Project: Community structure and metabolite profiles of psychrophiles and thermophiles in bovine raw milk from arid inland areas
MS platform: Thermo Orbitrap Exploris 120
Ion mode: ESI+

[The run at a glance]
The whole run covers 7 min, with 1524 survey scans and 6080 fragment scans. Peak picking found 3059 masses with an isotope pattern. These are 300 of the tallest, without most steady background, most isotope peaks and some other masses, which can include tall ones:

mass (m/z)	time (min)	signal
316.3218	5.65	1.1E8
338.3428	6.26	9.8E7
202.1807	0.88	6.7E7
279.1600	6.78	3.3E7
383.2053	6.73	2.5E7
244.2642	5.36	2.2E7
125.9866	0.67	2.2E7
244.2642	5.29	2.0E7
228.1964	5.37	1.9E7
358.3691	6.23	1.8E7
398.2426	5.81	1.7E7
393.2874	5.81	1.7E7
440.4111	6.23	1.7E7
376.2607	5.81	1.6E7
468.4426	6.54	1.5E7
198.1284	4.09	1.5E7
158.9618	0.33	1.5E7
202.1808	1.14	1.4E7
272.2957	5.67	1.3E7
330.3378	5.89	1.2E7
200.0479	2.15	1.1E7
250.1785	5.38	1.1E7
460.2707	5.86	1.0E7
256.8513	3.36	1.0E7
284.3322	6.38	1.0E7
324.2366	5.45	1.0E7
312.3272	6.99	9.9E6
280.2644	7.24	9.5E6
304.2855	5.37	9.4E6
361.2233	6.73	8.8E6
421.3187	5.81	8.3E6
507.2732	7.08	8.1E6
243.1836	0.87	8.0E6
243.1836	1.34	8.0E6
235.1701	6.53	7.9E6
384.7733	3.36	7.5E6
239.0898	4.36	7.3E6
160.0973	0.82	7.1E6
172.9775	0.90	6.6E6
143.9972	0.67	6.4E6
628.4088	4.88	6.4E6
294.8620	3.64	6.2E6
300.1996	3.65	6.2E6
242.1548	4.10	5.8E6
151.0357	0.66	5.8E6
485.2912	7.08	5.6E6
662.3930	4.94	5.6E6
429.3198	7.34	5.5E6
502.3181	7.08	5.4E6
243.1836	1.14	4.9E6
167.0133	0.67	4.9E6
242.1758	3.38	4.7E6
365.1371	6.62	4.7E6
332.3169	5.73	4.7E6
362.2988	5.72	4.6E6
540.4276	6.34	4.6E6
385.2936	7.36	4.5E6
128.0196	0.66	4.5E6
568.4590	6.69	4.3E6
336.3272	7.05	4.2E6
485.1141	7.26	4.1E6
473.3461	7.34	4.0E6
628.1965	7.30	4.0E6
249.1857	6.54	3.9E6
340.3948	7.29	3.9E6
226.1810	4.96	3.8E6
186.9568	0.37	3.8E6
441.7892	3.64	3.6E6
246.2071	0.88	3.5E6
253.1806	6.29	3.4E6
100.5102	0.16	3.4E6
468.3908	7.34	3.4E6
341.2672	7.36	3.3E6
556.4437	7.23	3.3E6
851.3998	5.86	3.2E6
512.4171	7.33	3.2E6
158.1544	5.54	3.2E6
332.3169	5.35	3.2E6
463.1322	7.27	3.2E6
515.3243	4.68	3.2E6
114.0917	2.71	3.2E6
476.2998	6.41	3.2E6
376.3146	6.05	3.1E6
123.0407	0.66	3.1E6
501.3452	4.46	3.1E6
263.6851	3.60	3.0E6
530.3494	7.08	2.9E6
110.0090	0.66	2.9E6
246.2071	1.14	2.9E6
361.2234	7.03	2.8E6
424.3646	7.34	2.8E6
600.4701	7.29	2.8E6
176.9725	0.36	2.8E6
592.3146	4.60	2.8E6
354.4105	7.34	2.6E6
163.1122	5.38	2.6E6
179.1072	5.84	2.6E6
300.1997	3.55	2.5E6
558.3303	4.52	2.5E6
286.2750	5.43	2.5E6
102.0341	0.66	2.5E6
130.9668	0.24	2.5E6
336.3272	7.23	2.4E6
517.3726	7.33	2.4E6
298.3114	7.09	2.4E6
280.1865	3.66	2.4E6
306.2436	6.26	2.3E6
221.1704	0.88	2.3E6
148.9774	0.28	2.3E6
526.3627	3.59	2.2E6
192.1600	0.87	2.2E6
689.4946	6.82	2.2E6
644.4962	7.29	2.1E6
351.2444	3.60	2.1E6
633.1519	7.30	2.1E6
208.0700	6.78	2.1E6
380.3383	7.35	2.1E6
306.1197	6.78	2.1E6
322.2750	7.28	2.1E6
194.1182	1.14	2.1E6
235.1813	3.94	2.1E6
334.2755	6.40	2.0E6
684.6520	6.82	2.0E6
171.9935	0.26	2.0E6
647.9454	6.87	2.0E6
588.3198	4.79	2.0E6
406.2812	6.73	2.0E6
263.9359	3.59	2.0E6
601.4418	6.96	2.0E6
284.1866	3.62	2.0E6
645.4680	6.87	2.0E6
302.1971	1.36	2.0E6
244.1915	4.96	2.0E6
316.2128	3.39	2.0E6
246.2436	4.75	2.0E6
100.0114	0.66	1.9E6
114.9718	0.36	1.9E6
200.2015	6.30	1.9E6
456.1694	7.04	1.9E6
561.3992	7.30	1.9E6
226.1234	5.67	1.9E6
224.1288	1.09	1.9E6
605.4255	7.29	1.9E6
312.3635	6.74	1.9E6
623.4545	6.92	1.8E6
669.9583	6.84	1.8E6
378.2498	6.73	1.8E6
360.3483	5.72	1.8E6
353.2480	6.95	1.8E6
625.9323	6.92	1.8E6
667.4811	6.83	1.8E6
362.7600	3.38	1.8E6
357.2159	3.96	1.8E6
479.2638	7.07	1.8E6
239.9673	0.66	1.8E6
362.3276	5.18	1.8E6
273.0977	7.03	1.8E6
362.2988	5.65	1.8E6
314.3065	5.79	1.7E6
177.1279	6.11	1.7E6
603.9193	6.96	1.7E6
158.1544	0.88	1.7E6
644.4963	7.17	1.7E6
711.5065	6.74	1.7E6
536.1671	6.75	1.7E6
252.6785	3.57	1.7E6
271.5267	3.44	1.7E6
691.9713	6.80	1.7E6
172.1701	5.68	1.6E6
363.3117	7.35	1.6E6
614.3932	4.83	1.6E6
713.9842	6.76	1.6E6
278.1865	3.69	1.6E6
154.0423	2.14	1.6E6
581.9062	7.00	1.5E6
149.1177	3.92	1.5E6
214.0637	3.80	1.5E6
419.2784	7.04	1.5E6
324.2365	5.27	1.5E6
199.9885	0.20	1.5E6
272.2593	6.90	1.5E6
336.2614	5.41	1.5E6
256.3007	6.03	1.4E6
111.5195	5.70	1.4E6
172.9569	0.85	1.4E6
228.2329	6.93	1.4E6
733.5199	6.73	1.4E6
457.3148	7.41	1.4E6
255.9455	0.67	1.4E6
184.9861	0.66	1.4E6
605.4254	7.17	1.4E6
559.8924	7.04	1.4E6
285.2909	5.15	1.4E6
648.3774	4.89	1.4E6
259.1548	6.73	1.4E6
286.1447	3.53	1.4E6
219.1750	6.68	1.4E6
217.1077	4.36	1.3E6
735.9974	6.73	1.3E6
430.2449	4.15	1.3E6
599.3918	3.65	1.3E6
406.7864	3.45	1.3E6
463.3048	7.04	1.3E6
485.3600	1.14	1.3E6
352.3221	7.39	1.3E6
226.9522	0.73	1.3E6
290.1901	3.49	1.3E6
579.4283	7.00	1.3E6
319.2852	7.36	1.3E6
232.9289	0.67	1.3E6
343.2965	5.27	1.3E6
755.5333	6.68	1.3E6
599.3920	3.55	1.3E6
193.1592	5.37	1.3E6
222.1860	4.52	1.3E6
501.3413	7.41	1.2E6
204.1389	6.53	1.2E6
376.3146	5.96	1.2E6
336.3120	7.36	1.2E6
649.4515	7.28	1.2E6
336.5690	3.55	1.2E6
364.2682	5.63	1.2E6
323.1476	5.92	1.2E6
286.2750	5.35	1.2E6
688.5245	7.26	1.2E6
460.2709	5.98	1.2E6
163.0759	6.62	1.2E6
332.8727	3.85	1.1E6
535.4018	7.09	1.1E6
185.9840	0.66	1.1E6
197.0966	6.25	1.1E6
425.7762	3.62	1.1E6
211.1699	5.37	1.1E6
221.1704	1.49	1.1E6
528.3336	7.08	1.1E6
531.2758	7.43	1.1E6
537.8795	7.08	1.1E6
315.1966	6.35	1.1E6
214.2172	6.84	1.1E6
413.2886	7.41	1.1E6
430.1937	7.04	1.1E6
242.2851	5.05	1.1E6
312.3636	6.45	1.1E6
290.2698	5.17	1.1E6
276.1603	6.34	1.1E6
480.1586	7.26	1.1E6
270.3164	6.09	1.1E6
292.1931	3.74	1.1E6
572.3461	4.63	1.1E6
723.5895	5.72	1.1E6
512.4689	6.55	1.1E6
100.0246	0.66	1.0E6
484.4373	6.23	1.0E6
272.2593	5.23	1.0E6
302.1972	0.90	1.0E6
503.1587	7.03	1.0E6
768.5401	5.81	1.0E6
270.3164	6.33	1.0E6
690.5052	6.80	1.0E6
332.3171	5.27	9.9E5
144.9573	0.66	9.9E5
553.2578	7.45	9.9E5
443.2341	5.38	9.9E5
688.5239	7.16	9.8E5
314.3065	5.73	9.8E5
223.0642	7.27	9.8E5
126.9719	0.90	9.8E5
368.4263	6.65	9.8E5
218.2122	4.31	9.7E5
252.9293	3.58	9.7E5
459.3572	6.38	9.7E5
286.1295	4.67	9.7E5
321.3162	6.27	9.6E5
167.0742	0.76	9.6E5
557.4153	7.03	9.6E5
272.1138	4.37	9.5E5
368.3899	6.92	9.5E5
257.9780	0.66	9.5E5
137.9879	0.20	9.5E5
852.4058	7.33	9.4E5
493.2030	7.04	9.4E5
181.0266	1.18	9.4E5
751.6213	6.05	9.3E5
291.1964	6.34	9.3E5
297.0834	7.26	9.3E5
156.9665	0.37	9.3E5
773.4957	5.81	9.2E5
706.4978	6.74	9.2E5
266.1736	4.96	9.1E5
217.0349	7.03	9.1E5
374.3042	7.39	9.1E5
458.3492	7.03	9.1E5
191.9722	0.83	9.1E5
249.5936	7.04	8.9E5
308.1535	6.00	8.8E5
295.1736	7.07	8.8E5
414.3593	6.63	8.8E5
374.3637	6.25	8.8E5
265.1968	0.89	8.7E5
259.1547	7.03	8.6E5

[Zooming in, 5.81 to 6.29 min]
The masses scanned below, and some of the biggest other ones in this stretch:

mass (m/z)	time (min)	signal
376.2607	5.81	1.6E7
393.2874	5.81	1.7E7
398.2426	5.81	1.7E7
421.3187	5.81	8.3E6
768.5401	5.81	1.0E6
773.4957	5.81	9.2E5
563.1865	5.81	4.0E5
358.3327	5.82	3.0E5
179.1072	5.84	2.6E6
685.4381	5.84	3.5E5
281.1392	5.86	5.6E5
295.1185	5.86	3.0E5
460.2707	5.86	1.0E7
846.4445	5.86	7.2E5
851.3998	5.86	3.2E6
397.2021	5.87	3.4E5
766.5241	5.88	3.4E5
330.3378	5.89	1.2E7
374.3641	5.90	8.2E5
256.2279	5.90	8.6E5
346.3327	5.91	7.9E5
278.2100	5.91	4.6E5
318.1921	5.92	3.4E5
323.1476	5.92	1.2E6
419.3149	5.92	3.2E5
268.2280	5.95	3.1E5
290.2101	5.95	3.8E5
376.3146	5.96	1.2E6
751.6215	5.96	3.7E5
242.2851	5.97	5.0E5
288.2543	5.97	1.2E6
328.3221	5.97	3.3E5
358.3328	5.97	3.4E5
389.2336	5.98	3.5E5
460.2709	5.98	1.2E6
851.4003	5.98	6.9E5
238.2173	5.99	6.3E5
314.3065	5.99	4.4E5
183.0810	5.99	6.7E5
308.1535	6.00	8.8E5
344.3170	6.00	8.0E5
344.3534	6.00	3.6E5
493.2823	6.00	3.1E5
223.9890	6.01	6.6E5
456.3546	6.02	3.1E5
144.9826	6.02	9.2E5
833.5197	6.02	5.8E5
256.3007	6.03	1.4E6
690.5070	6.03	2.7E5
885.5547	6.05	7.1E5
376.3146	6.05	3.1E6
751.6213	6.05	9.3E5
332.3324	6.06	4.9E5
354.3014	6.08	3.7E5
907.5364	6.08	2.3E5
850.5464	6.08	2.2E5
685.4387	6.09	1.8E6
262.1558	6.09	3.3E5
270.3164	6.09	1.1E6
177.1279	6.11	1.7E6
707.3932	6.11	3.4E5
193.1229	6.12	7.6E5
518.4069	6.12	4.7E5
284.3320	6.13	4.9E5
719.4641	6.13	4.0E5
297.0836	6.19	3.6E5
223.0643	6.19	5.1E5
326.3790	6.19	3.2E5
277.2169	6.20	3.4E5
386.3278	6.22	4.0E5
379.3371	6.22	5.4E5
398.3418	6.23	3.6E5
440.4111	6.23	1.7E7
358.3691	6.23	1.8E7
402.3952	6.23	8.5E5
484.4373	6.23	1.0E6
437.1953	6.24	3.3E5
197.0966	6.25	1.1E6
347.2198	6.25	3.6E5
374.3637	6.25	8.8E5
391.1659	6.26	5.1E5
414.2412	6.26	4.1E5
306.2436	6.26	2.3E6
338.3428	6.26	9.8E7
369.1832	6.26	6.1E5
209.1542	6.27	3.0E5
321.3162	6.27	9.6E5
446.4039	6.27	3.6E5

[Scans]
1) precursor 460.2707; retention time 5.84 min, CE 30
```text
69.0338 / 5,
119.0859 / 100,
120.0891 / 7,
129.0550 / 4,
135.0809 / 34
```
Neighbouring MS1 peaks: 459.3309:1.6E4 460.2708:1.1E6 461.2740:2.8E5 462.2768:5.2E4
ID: Ranked ion formulas (unconfirmed): C26H38NO6+, score 0.89. Under C26H38NO6+: fragment formulas: 135.0809 C9H11O+, 129.0550 C6H9O3+, 119.0859 C9H11+, 69.0338 C4H5O+. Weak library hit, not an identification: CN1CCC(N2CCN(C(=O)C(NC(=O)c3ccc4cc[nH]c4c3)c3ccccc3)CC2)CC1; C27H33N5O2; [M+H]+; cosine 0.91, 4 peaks.

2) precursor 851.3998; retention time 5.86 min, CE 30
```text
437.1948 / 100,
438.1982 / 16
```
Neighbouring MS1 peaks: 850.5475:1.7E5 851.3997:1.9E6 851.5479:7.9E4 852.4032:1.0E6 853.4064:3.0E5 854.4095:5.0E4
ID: Tentative composition C48H60NaO12+. This scan alone may not settle the call. Estimated probability 0.71.
Assigned peaks: 437.1948 = C24H30NaO6+

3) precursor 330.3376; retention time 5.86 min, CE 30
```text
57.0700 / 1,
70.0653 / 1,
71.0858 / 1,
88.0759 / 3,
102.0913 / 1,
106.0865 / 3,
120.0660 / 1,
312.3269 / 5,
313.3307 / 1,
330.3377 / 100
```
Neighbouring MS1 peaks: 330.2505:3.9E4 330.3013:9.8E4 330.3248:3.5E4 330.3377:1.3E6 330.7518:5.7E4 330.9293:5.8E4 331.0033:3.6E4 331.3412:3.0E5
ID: Ion formula C20H44NO2+; adduct and structure open. May be an in-source fragment. Estimated probability 1.00.
Assigned peaks: 57.0700 = C4H9+ | 71.0858 = C5H11+ | 312.3269 = C20H42NO+ (loss of H2O) | 330.3377 = precursor

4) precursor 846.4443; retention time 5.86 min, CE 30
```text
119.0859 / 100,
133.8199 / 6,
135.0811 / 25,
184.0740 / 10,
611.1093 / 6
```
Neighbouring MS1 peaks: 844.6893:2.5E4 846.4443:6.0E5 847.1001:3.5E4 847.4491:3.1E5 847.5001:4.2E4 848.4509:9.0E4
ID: Tentative composition C48H64NO12+. This ion alone may not settle the call. Estimated probability 0.71.
Assigned peaks: 119.0859 = C9H11+ | 135.0811 = C9H11O+

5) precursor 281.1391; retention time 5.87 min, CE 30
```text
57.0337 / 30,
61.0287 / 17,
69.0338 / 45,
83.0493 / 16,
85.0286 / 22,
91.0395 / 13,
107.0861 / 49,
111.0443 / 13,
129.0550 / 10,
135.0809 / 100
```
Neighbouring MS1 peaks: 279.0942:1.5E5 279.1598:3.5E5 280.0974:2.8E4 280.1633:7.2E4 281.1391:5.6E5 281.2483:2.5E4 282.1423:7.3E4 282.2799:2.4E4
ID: Ion formula C15H21O5+; adduct and structure open. Estimated probability 1.00.
Structure candidates for C15H22O6 [M+H-H2O]+, most likely first: Cc1ccc(C2OC(CO)C(O)C(C(O)CO)O2)cc1C, p=0.27 | Cc1ccc(C2OCC(O)C(C(O)C(O)CO)O2)cc1C, p=0.09 | Cc1ccc(C2OCC(O)C(C(O)C(O)CO)O2)c(C)c1, p=0.07 | not listed, p=0.57
Assigned peaks: 57.0337 = C3H5O+ | 61.0287 = C2H5O2+ | 69.0338 = C4H5O+ | 83.0493 = C5H7O+ | 85.0286 = C4H5O2+ | 91.0395 = C3H7O3+ | 107.0861 = C8H11+ | 111.0443 = C6H7O2+ | 129.0550 = C6H9O3+ | 135.0809 = C9H11O+

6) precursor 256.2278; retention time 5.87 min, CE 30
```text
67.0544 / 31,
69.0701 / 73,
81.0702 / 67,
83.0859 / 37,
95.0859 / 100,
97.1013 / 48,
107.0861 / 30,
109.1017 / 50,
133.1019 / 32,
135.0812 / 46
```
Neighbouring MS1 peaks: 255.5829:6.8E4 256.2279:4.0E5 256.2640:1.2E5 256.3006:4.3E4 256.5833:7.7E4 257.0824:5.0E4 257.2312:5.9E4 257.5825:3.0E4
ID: Ion formula C15H30NO2+; adduct and structure open. Estimated probability 1.00.
Assigned peaks: 67.0544 = C5H7+ | 69.0701 = C5H9+ | 81.0702 = C6H9+ | 83.0859 = C6H11+ | 95.0859 = C7H11+ | 97.1013 = C7H13+ | 107.0861 = C8H11+ | 109.1017 = C8H13+ | 133.1019 = C10H13+ | 135.0812 = C9H11O+

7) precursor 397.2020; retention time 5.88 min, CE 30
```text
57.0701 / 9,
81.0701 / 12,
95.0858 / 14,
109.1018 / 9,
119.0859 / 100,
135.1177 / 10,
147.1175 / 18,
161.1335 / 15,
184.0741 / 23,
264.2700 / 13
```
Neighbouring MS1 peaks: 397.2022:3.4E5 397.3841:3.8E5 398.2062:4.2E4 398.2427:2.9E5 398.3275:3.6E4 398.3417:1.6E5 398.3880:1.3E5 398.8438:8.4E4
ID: Ion formula C24H29O5+; adduct and structure open. This scan alone may not settle the call. Estimated probability 0.94. The spectrum may be mixed.
Structure candidates for C24H30O6 [M+H-H2O]+, most likely first: Dimethyldibenzylidene sorbitol, Cc1ccc(C2OC3COC(c4ccc(C)c(C)c4)OC3C(C(O)CO)O2)cc1C, p=0.17 | Cc1ccc(C)c(C2OC3COC(c4cc(C)ccc4C)OC3C(C(O)CO)O2)c1, p=0.06 | not listed, p=0.77
Assigned peaks: 57.0701 = C4H9+ | 81.0701 = C6H9+ | 95.0858 = C7H11+ | 109.1018 = C8H13+ | 119.0859 = C9H11+ | 135.1177 = C10H15+ | 147.1175 = C11H15+ | 161.1335 = C12H17+

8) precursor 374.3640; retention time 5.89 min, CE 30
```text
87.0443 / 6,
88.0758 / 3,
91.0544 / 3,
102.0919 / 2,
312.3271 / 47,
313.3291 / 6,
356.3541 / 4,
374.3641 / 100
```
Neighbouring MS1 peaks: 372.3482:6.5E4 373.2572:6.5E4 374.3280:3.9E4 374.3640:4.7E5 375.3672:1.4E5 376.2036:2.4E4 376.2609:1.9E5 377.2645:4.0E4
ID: Tentatively 2-[hexadecyl-[2-(2-hydroxyethoxy)ethyl]amino]ethanol, CCCCCCCCCCCCCCCCN(CCO)CCOCCO or a related isomer (C22H47NO3, [M+H]+). Estimated probability 0.68. Class: Organonitrogen compounds.
Assigned peaks: 87.0443 = C4H7O2+ | 88.0758 = C4H10NO+ | 91.0544 = C7H7+ | 312.3271 = C20H42NO+ (loss of C2H6O2) | 356.3541 = C22H46NO2+ (loss of H2O) | 374.3641 = precursor

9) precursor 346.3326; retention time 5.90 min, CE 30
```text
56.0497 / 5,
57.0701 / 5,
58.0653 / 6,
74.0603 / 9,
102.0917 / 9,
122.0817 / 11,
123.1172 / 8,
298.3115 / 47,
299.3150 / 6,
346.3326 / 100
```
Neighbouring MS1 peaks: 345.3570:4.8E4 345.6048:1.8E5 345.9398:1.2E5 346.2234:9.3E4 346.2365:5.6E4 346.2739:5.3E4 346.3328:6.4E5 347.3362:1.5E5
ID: Ion formula C20H44NO3+; adduct and structure open. Estimated probability 0.98. Class: Organonitrogen compounds.
Assigned peaks: 56.0497 = C3H6N+ | 57.0701 = C4H9+ | 58.0653 = C3H8N+ | 74.0603 = C3H8NO+ | 102.0917 = C5H12NO+ | 122.0817 = C4H12NO3+ | 123.1172 = C9H15+ | 298.3115 = C19H40NO+ (loss of CH4O2) | 346.3326 = precursor

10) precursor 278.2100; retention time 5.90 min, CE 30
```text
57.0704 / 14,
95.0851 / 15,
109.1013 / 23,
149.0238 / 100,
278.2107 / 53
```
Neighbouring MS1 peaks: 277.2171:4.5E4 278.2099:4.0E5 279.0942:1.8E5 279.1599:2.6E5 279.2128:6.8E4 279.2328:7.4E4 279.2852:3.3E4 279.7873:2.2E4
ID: Ion formula C15H29NNaO2+; adduct and structure open. This ion alone may not settle the call.

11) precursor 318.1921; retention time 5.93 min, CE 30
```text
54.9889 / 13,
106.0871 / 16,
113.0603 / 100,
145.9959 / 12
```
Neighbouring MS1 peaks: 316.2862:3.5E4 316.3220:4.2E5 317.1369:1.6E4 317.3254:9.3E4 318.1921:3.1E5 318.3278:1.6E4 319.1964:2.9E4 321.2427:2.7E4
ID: Tentative composition C15H28NO6+. Estimated probability 0.82.
Assigned peaks: 106.0871 = C4H12NO2+ | 113.0603 = C6H9O2+

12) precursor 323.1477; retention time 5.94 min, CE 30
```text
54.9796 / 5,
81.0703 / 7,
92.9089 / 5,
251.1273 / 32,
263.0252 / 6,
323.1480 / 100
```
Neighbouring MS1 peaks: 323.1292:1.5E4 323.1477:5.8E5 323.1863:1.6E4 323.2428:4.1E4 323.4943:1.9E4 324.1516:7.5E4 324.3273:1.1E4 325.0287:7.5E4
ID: Tentative composition C15H24NaO6+.

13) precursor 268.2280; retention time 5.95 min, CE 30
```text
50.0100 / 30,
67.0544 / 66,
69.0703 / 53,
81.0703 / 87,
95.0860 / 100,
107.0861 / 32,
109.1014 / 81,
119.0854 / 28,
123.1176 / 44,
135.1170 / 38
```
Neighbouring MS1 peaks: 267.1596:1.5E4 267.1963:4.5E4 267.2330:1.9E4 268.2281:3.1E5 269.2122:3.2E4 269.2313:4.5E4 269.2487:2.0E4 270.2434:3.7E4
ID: Ion formula C16H30NO2+; adduct and structure open. Estimated probability 0.98.
Assigned peaks: 67.0544 = C5H7+ | 69.0703 = C5H9+ | 81.0703 = C6H9+ | 95.0860 = C7H11+ | 107.0861 = C8H11+ | 109.1014 = C8H13+ | 119.0854 = C9H11+ | 123.1176 = C9H15+ | 135.1170 = C10H15+

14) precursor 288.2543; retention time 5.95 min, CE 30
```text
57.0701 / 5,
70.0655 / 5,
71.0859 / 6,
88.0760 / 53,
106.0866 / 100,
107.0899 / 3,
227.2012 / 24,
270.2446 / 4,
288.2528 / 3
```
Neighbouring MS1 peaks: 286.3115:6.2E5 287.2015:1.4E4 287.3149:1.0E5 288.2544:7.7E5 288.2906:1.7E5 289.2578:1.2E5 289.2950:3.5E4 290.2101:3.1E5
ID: [M+H]+ of Lauryl diethanolamide (C16H33NO3); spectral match. CCCCCCCCCCCC(=O)N(CCO)CCO Branching and double-bond position are not determined by this spectrum.
Assigned peaks: 57.0701 = C4H9+ | 70.0655 = C4H8N+ | 71.0859 = C5H11+ | 88.0760 = C4H10NO+ | 106.0866 = C4H12NO2+ | 227.2012 = C14H27O2+ (loss of C2H7NO) | 270.2446 = C16H32NO2+ (loss of H2O) | 288.2528 = precursor

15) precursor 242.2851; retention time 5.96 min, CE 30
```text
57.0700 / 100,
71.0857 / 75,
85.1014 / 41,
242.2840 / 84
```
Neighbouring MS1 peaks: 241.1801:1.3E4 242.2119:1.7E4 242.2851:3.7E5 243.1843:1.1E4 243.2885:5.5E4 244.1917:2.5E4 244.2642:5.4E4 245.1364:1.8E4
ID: Ion formula C16H36N+; adduct and structure open. Estimated probability 1.00.
Assigned peaks: 57.0700 = C4H9+ | 71.0857 = C5H11+ | 85.1014 = C6H13+ | 242.2840 = precursor

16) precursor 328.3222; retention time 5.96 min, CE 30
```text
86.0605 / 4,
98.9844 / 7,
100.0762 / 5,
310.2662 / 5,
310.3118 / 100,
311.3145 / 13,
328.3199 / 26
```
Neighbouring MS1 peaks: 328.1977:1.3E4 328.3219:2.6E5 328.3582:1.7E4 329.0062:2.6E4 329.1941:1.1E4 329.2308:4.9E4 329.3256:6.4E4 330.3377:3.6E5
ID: Ion C20H42NO2+, likely [M+H]+ of C20H41NO2; structure open. Estimated probability 0.86.
Assigned peaks: 100.0762 = C5H10NO+ | 310.3118 = C20H40NO+ (loss of H2O) | 328.3199 = precursor

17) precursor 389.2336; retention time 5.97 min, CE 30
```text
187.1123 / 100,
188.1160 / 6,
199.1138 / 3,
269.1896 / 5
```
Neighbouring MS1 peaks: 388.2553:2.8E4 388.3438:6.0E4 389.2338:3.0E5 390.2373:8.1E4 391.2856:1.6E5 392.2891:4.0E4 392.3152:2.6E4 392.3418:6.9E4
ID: Ion C23H33O5+, likely [M+H]+ of C23H32O5; structure open. Estimated probability 0.98. Class: Prenol lipids.
Structure candidates for C23H32O5 [M+H]+, most likely first: CC(C)c1ccc2c(c1)C(=O)CC1C(C)(C(=O)OCC(O)CO)CCCC21C (in silico), p=0.06 | CC(C)c1ccc2c(c1)C(=O)CC1C(C)(C(=O)OC(CO)CO)CCCC21C (in silico), p=0.04 | not listed, p=0.90
Assigned peaks: 187.1123 = C13H15O+

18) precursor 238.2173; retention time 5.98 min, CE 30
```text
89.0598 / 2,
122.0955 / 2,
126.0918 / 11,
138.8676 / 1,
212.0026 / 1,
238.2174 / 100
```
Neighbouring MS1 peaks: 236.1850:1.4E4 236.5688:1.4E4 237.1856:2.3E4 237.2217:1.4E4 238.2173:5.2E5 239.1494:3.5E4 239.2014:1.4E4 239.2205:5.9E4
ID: Ion formula C15H28NO+; adduct and structure open. Estimated probability 0.93.
Assigned peaks: 126.0918 = C7H12NO+ | 238.2174 = precursor

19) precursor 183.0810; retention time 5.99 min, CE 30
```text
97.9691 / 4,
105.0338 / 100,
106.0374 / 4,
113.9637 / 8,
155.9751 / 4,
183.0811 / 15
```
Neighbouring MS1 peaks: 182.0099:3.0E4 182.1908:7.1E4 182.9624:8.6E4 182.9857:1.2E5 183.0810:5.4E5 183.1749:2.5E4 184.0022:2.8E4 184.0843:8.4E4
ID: [M+H]+ of C13H10O: Benzophenone, O=C(c1ccccc1)c1ccccc1. Estimated probability 0.93.
Structure candidates for C13H10O [M+H]+, most likely first: Benzophenone, O=C(c1ccccc1)c1ccccc1, p=0.93 | not listed, p=0.07
Assigned peaks: 105.0338 = C7H5O+ benzoyl | 183.0811 = precursor

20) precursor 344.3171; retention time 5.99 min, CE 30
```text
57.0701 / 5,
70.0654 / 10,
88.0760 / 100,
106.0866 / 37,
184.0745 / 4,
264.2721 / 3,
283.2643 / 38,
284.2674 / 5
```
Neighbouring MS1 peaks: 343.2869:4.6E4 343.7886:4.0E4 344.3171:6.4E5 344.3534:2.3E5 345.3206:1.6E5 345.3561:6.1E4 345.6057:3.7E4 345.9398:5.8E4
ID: Tentatively N,N-bis(2-hydroxyethyl)hexadecanamide, CCCCCCCCCCCCCCCC(=O)N(CCO)CCO or a related isomer (C20H41NO3, [M+H]+). Estimated probability 0.66.
Assigned peaks: 57.0701 = C4H9+ | 70.0654 = C4H8N+ | 88.0760 = C4H10NO+ | 106.0866 = C4H12NO2+ | 283.2643 = C18H35O2+ (loss of C2H7NO)

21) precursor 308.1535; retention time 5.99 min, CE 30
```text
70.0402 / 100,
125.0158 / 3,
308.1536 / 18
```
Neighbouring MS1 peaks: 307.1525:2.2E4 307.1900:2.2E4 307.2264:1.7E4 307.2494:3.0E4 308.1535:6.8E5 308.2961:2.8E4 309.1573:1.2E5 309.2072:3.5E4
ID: Putatively Tebuconazole (C16H22ClN3O, [M+H]+): n1(CC(O)(CCc2ccc(Cl)cc2)C(C)(C)C)cncn1.
Assigned peaks: 125.0158 = C7H6Cl+ chlorobenzyl | 308.1536 = precursor

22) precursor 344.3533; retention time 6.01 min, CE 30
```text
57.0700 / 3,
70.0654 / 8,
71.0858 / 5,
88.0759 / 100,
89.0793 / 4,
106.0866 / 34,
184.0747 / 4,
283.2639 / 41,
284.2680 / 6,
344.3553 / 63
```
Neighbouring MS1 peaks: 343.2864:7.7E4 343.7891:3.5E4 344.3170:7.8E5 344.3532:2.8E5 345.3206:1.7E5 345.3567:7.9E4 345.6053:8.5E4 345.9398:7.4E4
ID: Ion formula C21H46NO2+; adduct and structure open. Estimated probability 1.00.
Assigned peaks: 71.0858 = C5H11+ | 344.3553 = precursor

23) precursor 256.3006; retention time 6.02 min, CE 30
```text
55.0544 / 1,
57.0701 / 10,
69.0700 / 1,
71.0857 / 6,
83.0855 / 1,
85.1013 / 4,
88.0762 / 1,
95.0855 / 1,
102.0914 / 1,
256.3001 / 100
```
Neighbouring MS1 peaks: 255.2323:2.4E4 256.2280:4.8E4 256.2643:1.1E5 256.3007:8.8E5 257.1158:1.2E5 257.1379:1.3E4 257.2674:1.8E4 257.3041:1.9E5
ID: Ion formula C17H38N+; adduct and structure open. Estimated probability 1.00.
Assigned peaks: 55.0544 = C4H7+ | 57.0701 = C4H9+ | 69.0700 = C5H9+ | 71.0857 = C5H11+ | 83.0855 = C6H11+ | 85.1013 = C6H13+ | 256.3001 = precursor

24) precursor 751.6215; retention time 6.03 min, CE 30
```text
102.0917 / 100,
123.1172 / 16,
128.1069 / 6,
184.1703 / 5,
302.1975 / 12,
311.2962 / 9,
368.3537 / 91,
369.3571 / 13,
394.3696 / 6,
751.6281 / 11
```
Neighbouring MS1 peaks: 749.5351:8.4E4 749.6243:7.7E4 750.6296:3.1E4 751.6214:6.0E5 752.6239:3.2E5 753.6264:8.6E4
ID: Ranked ion formulas (unconfirmed): C44H83N2O7+, score 0.61. Under C44H83N2O7+: assigned ions: 394.3696 C25H48NO2+, 368.3537 C23H46NO2+, 311.2962 C20H39O2+, 302.1975 C15H28NO5+, 184.1703 C11H22NO+, 128.1069 C7H14NO+, 123.1172 C9H15+, 102.0917 C5H12NO+.

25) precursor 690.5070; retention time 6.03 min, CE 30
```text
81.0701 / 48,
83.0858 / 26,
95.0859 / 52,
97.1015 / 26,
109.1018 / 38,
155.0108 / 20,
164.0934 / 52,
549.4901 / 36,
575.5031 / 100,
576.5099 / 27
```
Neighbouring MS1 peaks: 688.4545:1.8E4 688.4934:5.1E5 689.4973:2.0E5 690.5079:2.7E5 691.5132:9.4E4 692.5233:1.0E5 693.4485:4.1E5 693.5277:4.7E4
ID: Ion formula C37H73NO8P+; adduct and structure open. Estimated probability 0.94.
Assigned peaks: 81.0701 = C6H9+ | 83.0858 = C6H11+ | 95.0859 = C7H11+ | 97.1015 = C7H13+ | 109.1018 = C8H13+ | 155.0108 = C3H8O5P+ | 549.4901 = C35H65O4+

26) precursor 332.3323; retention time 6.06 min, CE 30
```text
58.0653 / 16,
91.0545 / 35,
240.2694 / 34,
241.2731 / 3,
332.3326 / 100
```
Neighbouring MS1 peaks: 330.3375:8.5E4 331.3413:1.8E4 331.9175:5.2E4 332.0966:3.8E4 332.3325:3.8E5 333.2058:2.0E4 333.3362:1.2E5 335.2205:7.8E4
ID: [M]+ of C23H42N: Benzyl-dimethyl-tetradecylammonium, CCCCCCCCCCCCCC[N+](C)(C)Cc1ccccc1, or an isomer much like it. Estimated probability 0.97.
Assigned peaks: 58.0653 = C3H8N+ | 91.0545 = C7H7+ | 240.2694 = C16H34N+ (loss of C7H8) | 332.3326 = precursor

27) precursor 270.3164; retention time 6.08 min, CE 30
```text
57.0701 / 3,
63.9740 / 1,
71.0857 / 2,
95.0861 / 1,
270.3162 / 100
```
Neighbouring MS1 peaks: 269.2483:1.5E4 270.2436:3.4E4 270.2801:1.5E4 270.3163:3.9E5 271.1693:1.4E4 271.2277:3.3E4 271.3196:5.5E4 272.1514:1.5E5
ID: Ion formula C18H40N+; adduct and structure open. Estimated probability 1.00.
Assigned peaks: 57.0701 = C4H9+ | 71.0857 = C5H11+ | 270.3162 = precursor

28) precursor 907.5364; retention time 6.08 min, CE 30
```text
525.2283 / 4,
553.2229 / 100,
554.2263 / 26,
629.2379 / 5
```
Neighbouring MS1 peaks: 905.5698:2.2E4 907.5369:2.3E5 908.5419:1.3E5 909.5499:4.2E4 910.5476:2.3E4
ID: Tentative composition C55H72N4NaO6+. Estimated probability 0.51.
Structure candidates for C55H72N4O6 [M+Na]+, most likely first: Pheophytin-b, C=Cc1c(C)c2cc3nc(c4c5[nH]c(cc6nc(cc1[nH]2)C(C=O)=C6CC)c(C)c5C(=O)C4C(=O)OC)C(CCC(=O)OCC=C(C)CCCC(C)CCCC(C)CCCC(C)C)C3C, p=0.13 | not listed, p=0.87
Assigned peaks: 553.2229 = C33H30N4NaO3+ | 629.2379 = C35H34N4NaO6+

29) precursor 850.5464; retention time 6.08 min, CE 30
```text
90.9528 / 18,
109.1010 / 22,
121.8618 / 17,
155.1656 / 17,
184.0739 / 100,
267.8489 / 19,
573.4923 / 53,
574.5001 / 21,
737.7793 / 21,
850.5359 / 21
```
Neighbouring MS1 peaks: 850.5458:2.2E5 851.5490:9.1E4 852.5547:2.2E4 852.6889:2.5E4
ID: Ion formula C43H81NO13P+; adduct and structure open. This ion alone may not settle the call. Estimated probability 0.96.
Assigned peaks: 109.1010 = C8H13+ | 184.0739 = C5H15NO4P+ | 573.4923 = C40H63NO+• | 574.5001 = C40H64NO+

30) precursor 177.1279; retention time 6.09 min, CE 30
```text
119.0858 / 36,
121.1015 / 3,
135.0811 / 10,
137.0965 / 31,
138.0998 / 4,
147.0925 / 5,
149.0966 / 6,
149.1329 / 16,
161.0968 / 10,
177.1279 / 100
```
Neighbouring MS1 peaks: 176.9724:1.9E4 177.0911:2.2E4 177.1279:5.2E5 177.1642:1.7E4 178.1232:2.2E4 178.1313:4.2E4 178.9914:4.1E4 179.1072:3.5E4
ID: Ion formula C12H17O+; adduct and structure open. Estimated probability 0.98.
Assigned peaks: 119.0858 = C9H11+ (loss of C3H6O) | 121.1015 = C9H13+ (loss of C3H4O) | 135.0811 = C9H11O+ (loss of C3H6) | 137.0965 = C9H13O+ (loss of C3H4) | 149.0966 = C10H13O+ (loss of C2H4) | 149.1329 = C11H17+ (loss of CO) | 161.0968 = C11H13O+ (loss of CH4) | 177.1279 = precursor

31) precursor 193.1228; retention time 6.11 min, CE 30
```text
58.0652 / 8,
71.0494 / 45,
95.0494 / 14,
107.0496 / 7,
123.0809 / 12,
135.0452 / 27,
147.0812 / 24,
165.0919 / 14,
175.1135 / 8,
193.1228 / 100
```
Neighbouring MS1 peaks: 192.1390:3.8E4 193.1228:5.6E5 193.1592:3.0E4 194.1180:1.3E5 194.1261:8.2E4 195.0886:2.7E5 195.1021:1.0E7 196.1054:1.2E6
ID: Ion C12H17O2+, likely [M+H]+ of C12H16O2; structure open. Estimated probability 0.99.
Structure candidates for C12H16O2 [M+H]+, most likely first: 1-(4-ethoxyphenyl)-2-methylpropan-1-one, CCOc1ccc(C(=O)C(C)C)cc1, p=0.16 | 1-(4-ethoxyphenyl)butan-1-one, CCCC(=O)c1ccc(OCC)cc1, p=0.10 | not listed, p=0.74
Assigned peaks: 71.0494 = C4H7O+ | 95.0494 = C6H7O+ (loss of C6H10O) | 107.0496 = C7H7O+ (loss of C5H10O) | 123.0809 = C8H11O+ (loss of C4H6O) | 135.0452 = C8H7O2+ (loss of C4H10) | 147.0812 = C10H11O+ (loss of C2H6O) | 165.0919 = C10H13O2+ (loss of C2H4) | 193.1228 = precursor

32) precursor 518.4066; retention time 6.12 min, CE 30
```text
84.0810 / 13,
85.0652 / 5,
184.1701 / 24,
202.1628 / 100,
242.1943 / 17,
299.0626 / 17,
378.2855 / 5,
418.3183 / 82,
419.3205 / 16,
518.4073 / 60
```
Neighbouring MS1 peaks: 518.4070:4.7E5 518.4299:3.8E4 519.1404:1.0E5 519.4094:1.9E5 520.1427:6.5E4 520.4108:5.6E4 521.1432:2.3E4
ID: Small ions: 85.0652 C5H9O+, 84.0810 C5H10N+. Ranked ion formulas (unconfirmed): C29H60NO2S2+, score 0.15.

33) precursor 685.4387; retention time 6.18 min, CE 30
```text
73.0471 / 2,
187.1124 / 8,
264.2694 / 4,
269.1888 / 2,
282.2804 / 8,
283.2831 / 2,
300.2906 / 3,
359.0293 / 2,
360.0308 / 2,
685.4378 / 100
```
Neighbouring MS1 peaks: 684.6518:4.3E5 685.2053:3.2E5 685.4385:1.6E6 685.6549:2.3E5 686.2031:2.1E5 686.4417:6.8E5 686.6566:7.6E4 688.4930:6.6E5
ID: Ion formula C42H63NaO4P+; adduct and structure open. This ion alone may not settle the call.

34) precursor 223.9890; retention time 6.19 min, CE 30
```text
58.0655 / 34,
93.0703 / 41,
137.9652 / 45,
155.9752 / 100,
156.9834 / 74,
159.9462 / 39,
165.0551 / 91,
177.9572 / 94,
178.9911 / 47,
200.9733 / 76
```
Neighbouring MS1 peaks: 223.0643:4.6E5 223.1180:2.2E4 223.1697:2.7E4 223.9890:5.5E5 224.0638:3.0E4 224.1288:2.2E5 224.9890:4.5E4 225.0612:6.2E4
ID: Reads as inorganic or metal-containing ion. This scan alone may not settle the call. Estimated probability 0.78.

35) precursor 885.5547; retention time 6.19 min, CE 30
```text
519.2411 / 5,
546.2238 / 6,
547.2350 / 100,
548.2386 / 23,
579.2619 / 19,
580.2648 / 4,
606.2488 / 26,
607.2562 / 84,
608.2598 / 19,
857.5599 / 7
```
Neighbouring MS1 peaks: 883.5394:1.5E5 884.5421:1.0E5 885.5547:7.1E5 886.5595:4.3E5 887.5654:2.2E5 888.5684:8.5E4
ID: Ion C55H73N4O6+, likely [M+H]+ of C55H72N4O6; structure open. Estimated probability 0.88.
Assigned peaks: 519.2411 = C32H31N4O3+ | 547.2350 = C33H31N4O4+ | 579.2619 = C34H35N4O5+ | 606.2488 = C35H34N4O6+• | 607.2562 = C35H35N4O6+ | 857.5599 = C54H73N4O5+ (loss of CO)

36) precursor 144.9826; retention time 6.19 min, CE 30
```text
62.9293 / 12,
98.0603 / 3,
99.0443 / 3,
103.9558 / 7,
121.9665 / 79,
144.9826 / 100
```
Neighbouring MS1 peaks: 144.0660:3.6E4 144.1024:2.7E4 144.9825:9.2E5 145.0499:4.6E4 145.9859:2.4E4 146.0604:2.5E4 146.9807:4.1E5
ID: Reads as inorganic or metal-containing ion. Estimated probability 0.80.

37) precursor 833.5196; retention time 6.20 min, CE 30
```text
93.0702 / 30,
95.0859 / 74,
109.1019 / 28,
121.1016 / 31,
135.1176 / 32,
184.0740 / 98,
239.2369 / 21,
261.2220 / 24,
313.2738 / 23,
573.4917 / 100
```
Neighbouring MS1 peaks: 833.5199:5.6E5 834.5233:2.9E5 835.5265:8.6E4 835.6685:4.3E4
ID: Small ions: 135.1176 C10H15+, 121.1016 C9H13+, 109.1019 C8H13+, 95.0859 C7H11+, 93.0702 C7H9+.

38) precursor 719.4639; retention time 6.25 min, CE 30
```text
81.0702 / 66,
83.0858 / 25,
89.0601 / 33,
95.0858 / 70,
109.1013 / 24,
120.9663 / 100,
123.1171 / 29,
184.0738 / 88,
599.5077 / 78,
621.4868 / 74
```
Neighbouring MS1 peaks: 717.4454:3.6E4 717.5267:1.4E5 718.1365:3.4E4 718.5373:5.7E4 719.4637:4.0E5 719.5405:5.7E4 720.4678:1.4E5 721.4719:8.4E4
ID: Neutral losses: H3PO4 to 621.4868. Small ions: 123.1171 C9H15+, 109.1013 C8H13+, 95.0858 C7H11+, 89.0601 C4H9O2+, 83.0858 C6H11+, 81.0702 C6H9+.

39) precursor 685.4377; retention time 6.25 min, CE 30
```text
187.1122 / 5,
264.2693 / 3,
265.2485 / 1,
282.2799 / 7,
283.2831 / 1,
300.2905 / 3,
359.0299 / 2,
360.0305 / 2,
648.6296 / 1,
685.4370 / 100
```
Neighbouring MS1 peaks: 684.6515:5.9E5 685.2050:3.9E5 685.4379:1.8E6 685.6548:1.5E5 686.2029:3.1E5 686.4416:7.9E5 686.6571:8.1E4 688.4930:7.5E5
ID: Reads as siloxane background ion. This scan alone may not settle the call. Estimated probability 0.93.

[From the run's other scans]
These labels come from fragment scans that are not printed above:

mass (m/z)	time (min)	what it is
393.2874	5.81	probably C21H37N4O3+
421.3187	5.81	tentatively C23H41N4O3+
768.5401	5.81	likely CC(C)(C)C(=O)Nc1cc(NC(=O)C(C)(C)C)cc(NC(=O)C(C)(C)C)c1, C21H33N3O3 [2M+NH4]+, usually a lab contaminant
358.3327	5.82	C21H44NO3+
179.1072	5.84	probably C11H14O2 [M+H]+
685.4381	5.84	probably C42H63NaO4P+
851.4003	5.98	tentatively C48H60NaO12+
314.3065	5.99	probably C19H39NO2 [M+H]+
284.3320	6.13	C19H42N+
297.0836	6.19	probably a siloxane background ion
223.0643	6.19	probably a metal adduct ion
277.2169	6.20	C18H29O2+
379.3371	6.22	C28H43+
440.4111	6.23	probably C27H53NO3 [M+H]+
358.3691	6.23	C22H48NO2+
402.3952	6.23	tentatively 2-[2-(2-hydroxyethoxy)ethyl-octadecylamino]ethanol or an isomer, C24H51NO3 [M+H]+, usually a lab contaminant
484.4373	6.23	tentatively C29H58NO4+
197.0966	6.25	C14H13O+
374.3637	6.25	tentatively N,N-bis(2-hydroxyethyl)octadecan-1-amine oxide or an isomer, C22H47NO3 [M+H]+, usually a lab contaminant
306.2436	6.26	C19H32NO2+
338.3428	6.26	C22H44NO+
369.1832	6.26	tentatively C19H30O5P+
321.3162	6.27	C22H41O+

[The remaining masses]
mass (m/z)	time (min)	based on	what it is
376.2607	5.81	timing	probably [M+H]+ of the molecule that gives 768.5401 (C21H33N3O3), usually a lab contaminant
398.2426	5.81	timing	probably [M+Na]+ of the molecule that gives 393.2874 (C21H33N3O3)
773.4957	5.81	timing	probably [2M+Na]+ of the molecule that gives 768.5401 (C21H33N3O3), usually a lab contaminant
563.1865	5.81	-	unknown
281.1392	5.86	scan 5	C15H21O5+
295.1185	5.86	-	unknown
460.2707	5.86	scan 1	unknown
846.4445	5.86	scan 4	tentatively C48H64NO12+
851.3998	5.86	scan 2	tentatively C48H60NaO12+
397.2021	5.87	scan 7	probably C24H29O5+ (the spectrum may be mixed)
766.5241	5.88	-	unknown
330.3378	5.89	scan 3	C20H44NO2+
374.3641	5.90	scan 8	tentatively 2-[hexadecyl-[2-(2-hydroxyethoxy)ethyl]amino]ethanol or an isomer, C22H47NO3 [M+H]+, usually a lab contaminant
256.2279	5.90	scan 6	C15H30NO2+
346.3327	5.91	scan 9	C20H44NO3+
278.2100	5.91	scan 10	probably C15H29NNaO2+
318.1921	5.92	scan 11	tentatively C15H28NO6+
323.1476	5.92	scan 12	tentatively C15H24NaO6+
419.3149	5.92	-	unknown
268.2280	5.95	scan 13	C16H30NO2+
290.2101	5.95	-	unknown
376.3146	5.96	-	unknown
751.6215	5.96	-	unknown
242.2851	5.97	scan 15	C16H36N+
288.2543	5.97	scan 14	putatively Lauryl diethanolamide or an isomer, C16H33NO3 [M+H]+, usually a lab contaminant
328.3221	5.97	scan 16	probably C20H41NO2 [M+H]+
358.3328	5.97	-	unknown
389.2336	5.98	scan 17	probably C23H32O5 [M+H]+
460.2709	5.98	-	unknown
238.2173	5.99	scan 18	C15H28NO+
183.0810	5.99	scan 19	Benzophenone, C13H10O [M+H]+, usually a lab contaminant
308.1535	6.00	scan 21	putatively Tebuconazole, C16H22ClN3O [M+H]+
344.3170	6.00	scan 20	tentatively N,N-bis(2-hydroxyethyl)hexadecanamide or an isomer, C20H41NO3 [M+H]+, usually a lab contaminant
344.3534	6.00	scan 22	C21H46NO2+
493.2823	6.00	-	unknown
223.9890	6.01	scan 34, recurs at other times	probably an inorganic or metal-containing ion (perhaps background, or a peak's tail)
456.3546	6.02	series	likely an ethoxylated polymer, in a series with steps of C2H4O
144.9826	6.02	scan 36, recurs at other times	probably an inorganic or metal-containing ion (perhaps background, or a peak's tail)
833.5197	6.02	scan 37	unknown
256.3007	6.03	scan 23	C17H38N+
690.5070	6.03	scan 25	C37H73NO8P+
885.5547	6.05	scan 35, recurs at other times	probably C55H72N4O6 [M+H]+ (perhaps background, or a peak's tail)
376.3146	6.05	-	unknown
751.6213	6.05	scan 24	unknown
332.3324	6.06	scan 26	Benzyl-dimethyl-tetradecylammonium or an isomer, C23H42N [M]+, usually a lab contaminant
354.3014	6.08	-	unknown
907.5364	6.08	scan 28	tentatively C55H72N4NaO6+
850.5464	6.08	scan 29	probably C43H81NO13P+
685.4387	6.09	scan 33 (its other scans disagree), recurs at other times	probably C42H63NaO4P+ (perhaps background, or a peak's tail)
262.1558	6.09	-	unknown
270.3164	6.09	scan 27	C18H40N+
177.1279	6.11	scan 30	C12H17O+
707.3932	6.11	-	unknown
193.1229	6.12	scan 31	probably C12H16O2 [M+H]+
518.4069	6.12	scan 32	unknown
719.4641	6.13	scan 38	unknown
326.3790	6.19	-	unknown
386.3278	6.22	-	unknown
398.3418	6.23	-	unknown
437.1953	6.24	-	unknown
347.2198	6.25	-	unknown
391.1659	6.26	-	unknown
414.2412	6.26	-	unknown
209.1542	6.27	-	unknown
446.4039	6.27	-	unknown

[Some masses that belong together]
- At 5.81 min, 3 masses probably come from one molecule, likely CC(C)(C)C(=O)Nc1cc(NC(=O)C(C)(C)C)cc(NC(=O)C(C)(C)C)c1 (C21H33N3O3), usually a lab contaminant: 768.5401 [2M+NH4]+, 376.2607 [M+H]+ and 773.4957 [2M+Na]+.
- At 5.81 min, 2 masses probably come from one molecule, C21H33N3O3: 393.2874 [M+NH4]+ and 398.2426 [M+Na]+.